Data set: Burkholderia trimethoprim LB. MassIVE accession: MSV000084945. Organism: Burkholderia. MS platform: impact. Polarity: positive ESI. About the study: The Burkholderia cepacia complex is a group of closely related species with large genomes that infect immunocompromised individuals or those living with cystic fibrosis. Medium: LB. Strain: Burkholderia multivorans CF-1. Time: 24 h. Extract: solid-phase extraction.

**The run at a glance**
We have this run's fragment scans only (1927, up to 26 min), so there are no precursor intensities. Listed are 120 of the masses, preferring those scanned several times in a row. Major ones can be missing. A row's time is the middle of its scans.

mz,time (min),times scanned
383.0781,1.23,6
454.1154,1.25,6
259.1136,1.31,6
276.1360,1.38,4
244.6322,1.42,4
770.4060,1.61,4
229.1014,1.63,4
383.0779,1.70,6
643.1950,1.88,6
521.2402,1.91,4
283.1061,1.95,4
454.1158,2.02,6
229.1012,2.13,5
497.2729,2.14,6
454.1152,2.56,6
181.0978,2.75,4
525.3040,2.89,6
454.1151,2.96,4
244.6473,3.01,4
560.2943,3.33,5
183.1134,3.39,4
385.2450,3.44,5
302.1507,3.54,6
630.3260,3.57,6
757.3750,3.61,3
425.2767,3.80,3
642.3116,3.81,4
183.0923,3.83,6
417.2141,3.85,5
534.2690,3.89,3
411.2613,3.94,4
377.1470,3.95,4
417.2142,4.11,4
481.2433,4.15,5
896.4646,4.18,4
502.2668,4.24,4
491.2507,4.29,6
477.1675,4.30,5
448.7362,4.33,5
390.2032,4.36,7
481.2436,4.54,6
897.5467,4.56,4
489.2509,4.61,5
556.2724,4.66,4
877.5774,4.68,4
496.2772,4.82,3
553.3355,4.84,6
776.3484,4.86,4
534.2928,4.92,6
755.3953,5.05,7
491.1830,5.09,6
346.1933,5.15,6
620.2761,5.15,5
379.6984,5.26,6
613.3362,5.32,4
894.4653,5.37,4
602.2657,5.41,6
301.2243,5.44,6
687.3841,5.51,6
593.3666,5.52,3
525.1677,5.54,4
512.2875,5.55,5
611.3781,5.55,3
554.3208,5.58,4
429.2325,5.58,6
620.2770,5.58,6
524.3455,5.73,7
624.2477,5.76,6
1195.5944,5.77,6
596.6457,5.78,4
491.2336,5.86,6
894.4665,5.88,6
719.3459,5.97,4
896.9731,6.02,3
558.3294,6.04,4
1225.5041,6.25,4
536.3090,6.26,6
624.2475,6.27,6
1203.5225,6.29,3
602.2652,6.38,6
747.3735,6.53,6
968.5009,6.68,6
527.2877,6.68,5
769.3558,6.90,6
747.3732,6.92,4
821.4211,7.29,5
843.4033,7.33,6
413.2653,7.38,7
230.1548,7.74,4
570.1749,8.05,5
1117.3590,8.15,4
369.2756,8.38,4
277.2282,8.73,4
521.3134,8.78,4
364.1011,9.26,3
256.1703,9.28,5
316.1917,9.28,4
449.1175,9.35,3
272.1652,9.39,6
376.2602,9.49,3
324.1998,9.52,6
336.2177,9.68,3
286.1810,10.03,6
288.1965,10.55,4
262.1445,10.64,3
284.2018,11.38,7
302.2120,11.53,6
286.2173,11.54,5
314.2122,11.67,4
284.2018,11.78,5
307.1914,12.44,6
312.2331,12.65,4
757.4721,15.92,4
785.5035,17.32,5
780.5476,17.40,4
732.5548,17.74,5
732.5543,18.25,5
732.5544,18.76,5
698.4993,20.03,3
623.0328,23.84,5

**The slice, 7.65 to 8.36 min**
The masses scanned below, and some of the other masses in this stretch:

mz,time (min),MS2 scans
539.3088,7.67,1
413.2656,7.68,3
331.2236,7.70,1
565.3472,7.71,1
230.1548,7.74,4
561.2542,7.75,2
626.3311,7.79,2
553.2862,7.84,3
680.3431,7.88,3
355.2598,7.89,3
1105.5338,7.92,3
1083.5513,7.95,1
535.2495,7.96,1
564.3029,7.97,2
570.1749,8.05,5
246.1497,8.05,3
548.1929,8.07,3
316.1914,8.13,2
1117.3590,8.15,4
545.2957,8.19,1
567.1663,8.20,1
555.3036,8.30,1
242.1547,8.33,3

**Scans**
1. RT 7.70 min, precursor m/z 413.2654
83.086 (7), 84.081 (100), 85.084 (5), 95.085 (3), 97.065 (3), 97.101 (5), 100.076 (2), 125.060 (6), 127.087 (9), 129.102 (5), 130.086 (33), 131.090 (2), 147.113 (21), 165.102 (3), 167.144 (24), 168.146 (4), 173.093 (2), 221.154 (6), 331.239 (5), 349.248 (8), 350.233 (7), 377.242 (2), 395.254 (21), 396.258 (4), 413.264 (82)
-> C21H37N2O6+; most likely C21H36N2O6 as [M+H]+. No structure assigned. Likely class: Carboxylic acids and derivatives.
Assigned peaks:
83.086 = C6H11+
84.081 = C5H10N+
97.101 = C7H13+
125.060 = C7H9O2+
127.087 = C6H11N2O+
129.102 = C6H13N2O+
130.086 = C6H12NO2+
147.113 = C6H15N2O2+
167.144 = C11H19O+
221.154 = C14H21O2+
331.239 = C20H31N2O2+
349.248 = C20H33N2O3+ (loss of CH2O2 + H2O)
350.233 = C20H32NO4+ (loss of CH5NO2)
395.254 = C21H35N2O5+ (loss of H2O)
413.264 = C21H37N2O6+ (precursor)

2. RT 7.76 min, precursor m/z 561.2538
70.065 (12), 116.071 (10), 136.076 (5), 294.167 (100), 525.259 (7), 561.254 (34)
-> Fragments with one fitting formula: 116.071 C5H10NO2+, 70.065 C4H8N+. No confident formula. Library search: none.

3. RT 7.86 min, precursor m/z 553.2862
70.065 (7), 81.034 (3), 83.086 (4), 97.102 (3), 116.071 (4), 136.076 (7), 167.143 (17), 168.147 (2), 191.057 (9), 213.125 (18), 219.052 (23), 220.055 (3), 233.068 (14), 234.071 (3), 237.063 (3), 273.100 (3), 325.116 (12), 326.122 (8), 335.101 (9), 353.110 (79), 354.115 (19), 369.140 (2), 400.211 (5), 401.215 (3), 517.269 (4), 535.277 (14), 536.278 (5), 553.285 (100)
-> Fragments with one fitting formula: 167.143 C11H19O+, 136.076 C8H10NO+, 116.071 C5H10NO2+, 83.086 C6H11+, 70.065 C4H8N+. Tentative formulas, best first: C24H42N4NaO9+, score 0.20. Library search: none.

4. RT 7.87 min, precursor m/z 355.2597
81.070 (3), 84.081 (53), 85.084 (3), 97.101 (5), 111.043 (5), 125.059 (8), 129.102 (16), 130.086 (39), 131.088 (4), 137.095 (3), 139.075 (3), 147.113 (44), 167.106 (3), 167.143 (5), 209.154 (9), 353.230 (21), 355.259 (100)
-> C19H35N2O4+; most likely C19H34N2O4 as [M+H]+. No structure assigned. Likely class: Carboxylic acids and derivatives.
Assigned peaks:
81.070 = C6H9+
84.081 = C5H10N+
97.101 = C7H13+
111.043 = C6H7O2+
125.059 = C7H9O2+
129.102 = C6H13N2O+
130.086 = C6H12NO2+
139.075 = C8H11O2+
147.113 = C6H15N2O2+
167.106 = C10H15O2+
167.143 = C11H19O+
209.154 = C13H21O2+
355.259 = C19H35N2O4+ (precursor)

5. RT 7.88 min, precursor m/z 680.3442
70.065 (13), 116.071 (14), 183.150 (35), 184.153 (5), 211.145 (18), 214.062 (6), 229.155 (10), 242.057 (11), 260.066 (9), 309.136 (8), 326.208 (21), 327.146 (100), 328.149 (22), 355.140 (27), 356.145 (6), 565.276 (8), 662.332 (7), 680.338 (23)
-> Tentative composition C34H46N7O8+.
Assigned peaks:
70.065 = C4H8N+
116.071 = C5H10NO2+
183.150 = C10H19N2O+
211.145 = C11H19N2O2+
214.062 = C11H8N3O2+
229.155 = C11H21N2O3+
242.057 = C12H8N3O3+
260.066 = C12H10N3O4+
326.208 = C16H28N3O4+
327.146 = C17H19N4O3+
565.276 = C29H37N6O6+
662.332 = C34H44N7O7+ (loss of H2O)
680.338 = C34H46N7O8+ (precursor)

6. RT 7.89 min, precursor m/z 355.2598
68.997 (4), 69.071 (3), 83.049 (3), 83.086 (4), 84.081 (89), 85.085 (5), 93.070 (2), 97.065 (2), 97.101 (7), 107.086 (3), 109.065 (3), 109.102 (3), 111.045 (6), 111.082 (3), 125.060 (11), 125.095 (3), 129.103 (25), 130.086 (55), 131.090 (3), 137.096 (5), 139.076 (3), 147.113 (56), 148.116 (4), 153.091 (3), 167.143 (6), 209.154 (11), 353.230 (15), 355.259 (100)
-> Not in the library, but it fragments like FA 13:1 amide of lysine offset by +13.9793 = +O -H2. Likely C19H34N2O4, observed as [M+H]+. Suggests CH2 oxidized to a carbonyl. The scaffold is a hypothesis.
Assigned peaks:
69.071 = C5H9+
83.049 = C5H7O+
83.086 = C6H11+
84.081 = C5H10N+
93.070 = C7H9+
97.065 = C6H9O+
97.101 = C7H13+
107.086 = C8H11+
109.065 = C7H9O+
109.102 = C8H13+
111.045 = C6H7O2+
125.060 = C7H9O2+
125.095 = C8H13O+
129.103 = C6H13N2O+
130.086 = C6H12NO2+
147.113 = C6H15N2O2+
209.154 = C13H21O2+
355.259 = C19H35N2O4+ (precursor)

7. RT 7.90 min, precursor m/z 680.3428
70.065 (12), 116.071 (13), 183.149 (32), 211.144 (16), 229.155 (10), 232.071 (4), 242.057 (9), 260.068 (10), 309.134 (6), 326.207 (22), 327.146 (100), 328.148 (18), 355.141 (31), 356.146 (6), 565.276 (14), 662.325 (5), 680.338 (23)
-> Tentative composition C34H46N7O8+.
Assigned peaks:
70.065 = C4H8N+
116.071 = C5H10NO2+
183.149 = C10H19N2O+
211.144 = C11H19N2O2+
229.155 = C11H21N2O3+
232.071 = C11H10N3O3+
242.057 = C12H8N3O3+
309.134 = C16H21O6+
326.207 = C14H26N6O3+•
327.146 = C17H19N4O3+
355.141 = C18H19N4O4+
680.338 = C34H46N7O8+ (precursor)

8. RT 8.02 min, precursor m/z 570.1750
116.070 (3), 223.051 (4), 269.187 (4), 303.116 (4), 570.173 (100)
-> [M+Na]+ of C23H37N3O6S3; probably Burkholdac B, CCC(C)C1NC(=O)C2CSSCCC=CC(CC(=O)NC(CCSC)C(=O)N2)OC(=O)CC1O or a near isomer. A better scan would help confirm this.
Possible structures for C23H37N3O6S3 [M+Na]+ (probability):
0.21 Burkholdac B, CCC(C)C1NC(=O)C2CSSCCC=CC(CC(=O)NC(CCSC)C(=O)N2)OC(=O)CC1O
0.08 CSCCC1NC(=O)CC2C=CCCSSCC(NC1=O)C(=O)NC(CC(C)C)C(O)CC(=O)O2
0.71 other
Assigned peaks:
116.070 = C5H10NO2+
269.187 = C14H25N2O3+
303.116 = C16H19N2O2S+
570.173 = C23H37N3NaO6S3+ (precursor)

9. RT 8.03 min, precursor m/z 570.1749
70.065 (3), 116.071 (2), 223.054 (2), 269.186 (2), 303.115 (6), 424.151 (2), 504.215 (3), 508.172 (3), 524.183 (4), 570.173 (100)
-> [M+Na]+ of C23H37N3O6S3; probably Burkholdac B, CCC(C)C1NC(=O)C2CSSCCC=CC(CC(=O)NC(CCSC)C(=O)N2)OC(=O)CC1O or a near isomer. A better scan would help confirm this.
Possible structures for C23H37N3O6S3 [M+Na]+ (probability):
0.21 Burkholdac B, CCC(C)C1NC(=O)C2CSSCCC=CC(CC(=O)NC(CCSC)C(=O)N2)OC(=O)CC1O
0.08 CSCCC1NC(=O)CC2C=CCCSSCC(NC1=O)C(=O)NC(CC(C)C)C(O)CC(=O)O2
0.71 other
Assigned peaks:
70.065 = C4H8N+
116.071 = C5H10NO2+
269.186 = C14H25N2O3+
424.151 = C17H27N3NaO6S+
504.215 = C23H35N3NaO6S+ (loss of H2S2)
570.173 = C23H37N3NaO6S3+ (precursor)

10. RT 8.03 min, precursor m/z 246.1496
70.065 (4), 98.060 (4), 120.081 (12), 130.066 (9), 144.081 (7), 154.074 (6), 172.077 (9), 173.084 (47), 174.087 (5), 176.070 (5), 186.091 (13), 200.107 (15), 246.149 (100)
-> C15H20NO2+; most likely C15H19NO2 as [M+H]+. No structure assigned. Likely class: Quinolines and derivatives.
Assigned peaks:
70.065 = C4H8N+
98.060 = C5H8NO+
120.081 = C8H10N+
130.066 = C9H8N+
144.081 = C10H10N+
172.077 = C11H10NO+ (loss of C4H10O)
173.084 = C11H11NO+•
176.070 = C10H10NO2+ (loss of C5H10)
186.091 = C12H12NO+ (loss of C3H8O)
200.107 = C13H14NO+ (loss of C2H6O)
246.149 = C15H20NO2+ (precursor)

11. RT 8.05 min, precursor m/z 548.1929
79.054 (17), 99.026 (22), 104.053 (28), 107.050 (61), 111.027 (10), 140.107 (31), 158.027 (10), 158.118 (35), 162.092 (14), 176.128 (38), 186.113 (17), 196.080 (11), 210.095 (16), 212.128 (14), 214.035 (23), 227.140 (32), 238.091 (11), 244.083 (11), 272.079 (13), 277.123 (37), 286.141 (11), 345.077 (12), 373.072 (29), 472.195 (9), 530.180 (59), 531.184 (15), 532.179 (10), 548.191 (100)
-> Appears at about the same time as scan 8, and together they fit one molecule, C23H37N3O6S3, as [M+Na]+ there and [M+H]+ here. That would make the ion C23H38N3O6S3+.
Assigned peaks:
79.054 = C6H7+
99.026 = C5H7S+
104.053 = C4H10NS+
107.050 = C7H7O+
111.027 = C6H7S+
140.107 = C8H14NO+
158.027 = C6H8NO2S+
158.118 = C8H16NO2+
162.092 = C10H12NO+
176.128 = C8H18NO3+
186.113 = C9H16NO3+
196.080 = C10H14NOS+
210.095 = C11H16NOS+
212.128 = C11H18NO3+
227.140 = C11H19N2O3+
244.083 = C11H18NOS2+
272.079 = C14H12N2O4+•
345.077 = C14H21N2O2S3+
373.072 = C15H21N2O3S3+
472.195 = C21H34N3O5S2+ (loss of C2H4OS)
548.191 = C23H38N3O6S3+ (precursor)

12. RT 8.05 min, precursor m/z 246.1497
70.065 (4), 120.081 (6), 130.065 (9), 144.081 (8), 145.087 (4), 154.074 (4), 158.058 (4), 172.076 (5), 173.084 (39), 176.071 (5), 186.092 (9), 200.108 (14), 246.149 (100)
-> C15H20NO2+; most likely C15H19NO2 as [M+H]+. No structure assigned. Likely class: Quinolines and derivatives.
Assigned peaks:
70.065 = C4H8N+
120.081 = C8H10N+
130.065 = C9H8N+
144.081 = C10H10N+
172.076 = C11H10NO+ (loss of C4H10O)
173.084 = C11H11NO+•
176.071 = C10H10NO2+ (loss of C5H10)
186.092 = C12H12NO+ (loss of C3H8O)
200.108 = C13H14NO+ (loss of C2H6O)
246.149 = C15H20NO2+ (precursor)

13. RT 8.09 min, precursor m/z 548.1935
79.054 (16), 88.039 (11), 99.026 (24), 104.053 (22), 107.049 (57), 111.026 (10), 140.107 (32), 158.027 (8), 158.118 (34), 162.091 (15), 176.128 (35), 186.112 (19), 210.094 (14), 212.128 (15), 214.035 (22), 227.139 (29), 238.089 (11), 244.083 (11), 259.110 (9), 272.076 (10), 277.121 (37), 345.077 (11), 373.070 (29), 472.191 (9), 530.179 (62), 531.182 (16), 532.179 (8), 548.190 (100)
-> Appears at about the same time as scan 8, and together they fit one molecule, C23H37N3O6S3, as [M+Na]+ there and [M+H]+ here. The ion is then C23H38N3O6S3+.
Assigned peaks:
79.054 = C6H7+
88.039 = C3H6NO2+
99.026 = C5H7S+
104.053 = C4H10NS+
107.049 = C7H7O+
111.026 = C6H7S+
140.107 = C8H14NO+
158.027 = C6H8NO2S+
158.118 = C8H16NO2+
162.091 = C10H12NO+
176.128 = C8H18NO3+
186.112 = C9H16NO3+
210.094 = C11H16NOS+
212.128 = C11H18NO3+
227.139 = C11H19N2O3+
238.089 = C12H16NO2S+
259.110 = C17H13N3+•
277.121 = C17H15N3O+•
345.077 = C14H21N2O2S3+
548.190 = C23H38N3O6S3+ (precursor)

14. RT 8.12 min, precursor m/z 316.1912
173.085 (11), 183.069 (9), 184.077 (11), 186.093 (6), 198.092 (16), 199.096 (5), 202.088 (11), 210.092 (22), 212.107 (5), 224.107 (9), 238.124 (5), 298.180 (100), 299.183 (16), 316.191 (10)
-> C19H26NO3+; most likely C19H25NO3 as [M+H]+. No structure assigned.
Assigned peaks:
173.085 = C11H11NO+•
184.077 = C12H10NO+
198.092 = C13H12NO+
212.107 = C14H14NO+
298.180 = C19H24NO2+ (loss of H2O)
316.191 = C19H26NO3+ (precursor)

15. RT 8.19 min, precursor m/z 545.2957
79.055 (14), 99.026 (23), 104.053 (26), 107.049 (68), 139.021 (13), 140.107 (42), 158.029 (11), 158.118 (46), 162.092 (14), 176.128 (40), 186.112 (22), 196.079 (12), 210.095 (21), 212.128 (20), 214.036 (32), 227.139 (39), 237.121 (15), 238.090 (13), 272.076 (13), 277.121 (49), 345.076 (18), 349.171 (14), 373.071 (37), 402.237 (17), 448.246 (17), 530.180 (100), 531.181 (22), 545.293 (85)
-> C26H42N4NaO7+; most likely C26H42N4O7 as [M+Na]+. No structure assigned. A better scan would help confirm this.
Assigned peaks:
79.055 = C6H7+
107.049 = C7H7O+
140.107 = C8H14NO+
158.118 = C8H16NO2+
162.092 = C10H12NO+
176.128 = C8H18NO3+
186.112 = C9H16NO3+
212.128 = C11H18NO3+
214.036 = C8H8NO6+
227.139 = C11H19N2O3+
237.121 = C10H18N2NaO3+
272.076 = C11H14NO7+
277.121 = C17H18NaO2+
349.171 = C13H25N4O7+
402.237 = C20H33N3NaO4+
448.246 = C23H34N3O6+ (loss of C3H8NNaO)
545.293 = C26H42N4NaO7+ (precursor)

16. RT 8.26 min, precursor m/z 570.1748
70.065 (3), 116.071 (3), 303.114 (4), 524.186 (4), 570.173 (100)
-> [M+Na]+ of C23H37N3O6S3; probably Burkholdac B, CCC(C)C1NC(=O)C2CSSCCC=CC(CC(=O)NC(CCSC)C(=O)N2)OC(=O)CC1O or a near isomer. A better scan would help confirm this.
Possible structures for C23H37N3O6S3 [M+Na]+ (probability):
0.21 Burkholdac B, CCC(C)C1NC(=O)C2CSSCCC=CC(CC(=O)NC(CCSC)C(=O)N2)OC(=O)CC1O
0.08 CSCCC1NC(=O)CC2C=CCCSSCC(NC1=O)C(=O)NC(CC(C)C)C(O)CC(=O)O2
0.71 other
Assigned peaks:
70.065 = C4H8N+
116.071 = C5H10NO2+
524.186 = C22H35N3NaO6S2+ (loss of CH2S)
570.173 = C23H37N3NaO6S3+ (precursor)

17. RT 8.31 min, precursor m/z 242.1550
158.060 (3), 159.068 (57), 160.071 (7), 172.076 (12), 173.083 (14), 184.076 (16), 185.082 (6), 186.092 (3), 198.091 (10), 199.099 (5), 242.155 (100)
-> The ion is C16H20NO+. Likely class: Quinolines and derivatives.
Assigned peaks:
158.060 = C10H8NO+ (loss of C6H12)
159.068 = C10H9NO+•
172.076 = C11H10NO+ (loss of C5H10)
173.083 = C11H11NO+•
184.076 = C12H10NO+ (loss of C4H10)
186.092 = C12H12NO+ (loss of C4H8)
198.091 = C13H12NO+ (loss of C3H8)
242.155 = C16H20NO+ (precursor)

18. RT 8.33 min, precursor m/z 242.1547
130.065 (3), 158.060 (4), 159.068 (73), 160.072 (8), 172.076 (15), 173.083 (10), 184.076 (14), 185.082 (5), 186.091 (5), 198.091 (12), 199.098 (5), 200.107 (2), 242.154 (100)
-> The ion is C16H20NO+. Likely class: Quinolines and derivatives.
Assigned peaks:
130.065 = C9H8N+
158.060 = C10H8NO+ (loss of C6H12)
159.068 = C10H9NO+•
172.076 = C11H10NO+ (loss of C5H10)
184.076 = C12H10NO+ (loss of C4H10)
198.091 = C13H12NO+ (loss of C3H8)
242.154 = C16H20NO+ (precursor)

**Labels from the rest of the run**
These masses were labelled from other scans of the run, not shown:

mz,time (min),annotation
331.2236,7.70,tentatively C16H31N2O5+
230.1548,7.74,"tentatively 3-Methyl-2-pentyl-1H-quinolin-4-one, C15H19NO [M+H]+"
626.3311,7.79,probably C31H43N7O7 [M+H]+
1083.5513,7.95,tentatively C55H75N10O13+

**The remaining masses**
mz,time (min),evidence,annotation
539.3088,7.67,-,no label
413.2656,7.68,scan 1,probably C21H36N2O6 [M+H]+
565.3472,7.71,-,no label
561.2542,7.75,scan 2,no label
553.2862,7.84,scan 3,no label
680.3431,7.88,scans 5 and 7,tentatively C34H46N7O8+
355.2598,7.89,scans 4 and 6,probably C19H34N2O4 [M+H]+
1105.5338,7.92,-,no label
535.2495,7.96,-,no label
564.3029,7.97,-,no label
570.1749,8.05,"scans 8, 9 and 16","likely Burkholdac B or an isomer, C23H37N3O6S3 [M+Na]+"
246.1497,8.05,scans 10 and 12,probably C15H19NO2 [M+H]+
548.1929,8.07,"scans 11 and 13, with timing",probably [M+H]+ of the molecule that gives 570.1749 (likely Burkholdac B or an isomer)
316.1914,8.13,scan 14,probably C19H25NO3 [M+H]+
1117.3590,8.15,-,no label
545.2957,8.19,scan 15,probably C26H42N4O7 [M+Na]+
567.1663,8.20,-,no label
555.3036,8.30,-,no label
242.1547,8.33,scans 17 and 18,C16H20NO+

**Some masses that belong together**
- At 8.05 min, 2 masses probably come from one molecule, likely Burkholdac B or an isomer (C23H37N3O6S3): 570.1749 [M+Na]+ and 548.1929 [M+H]+.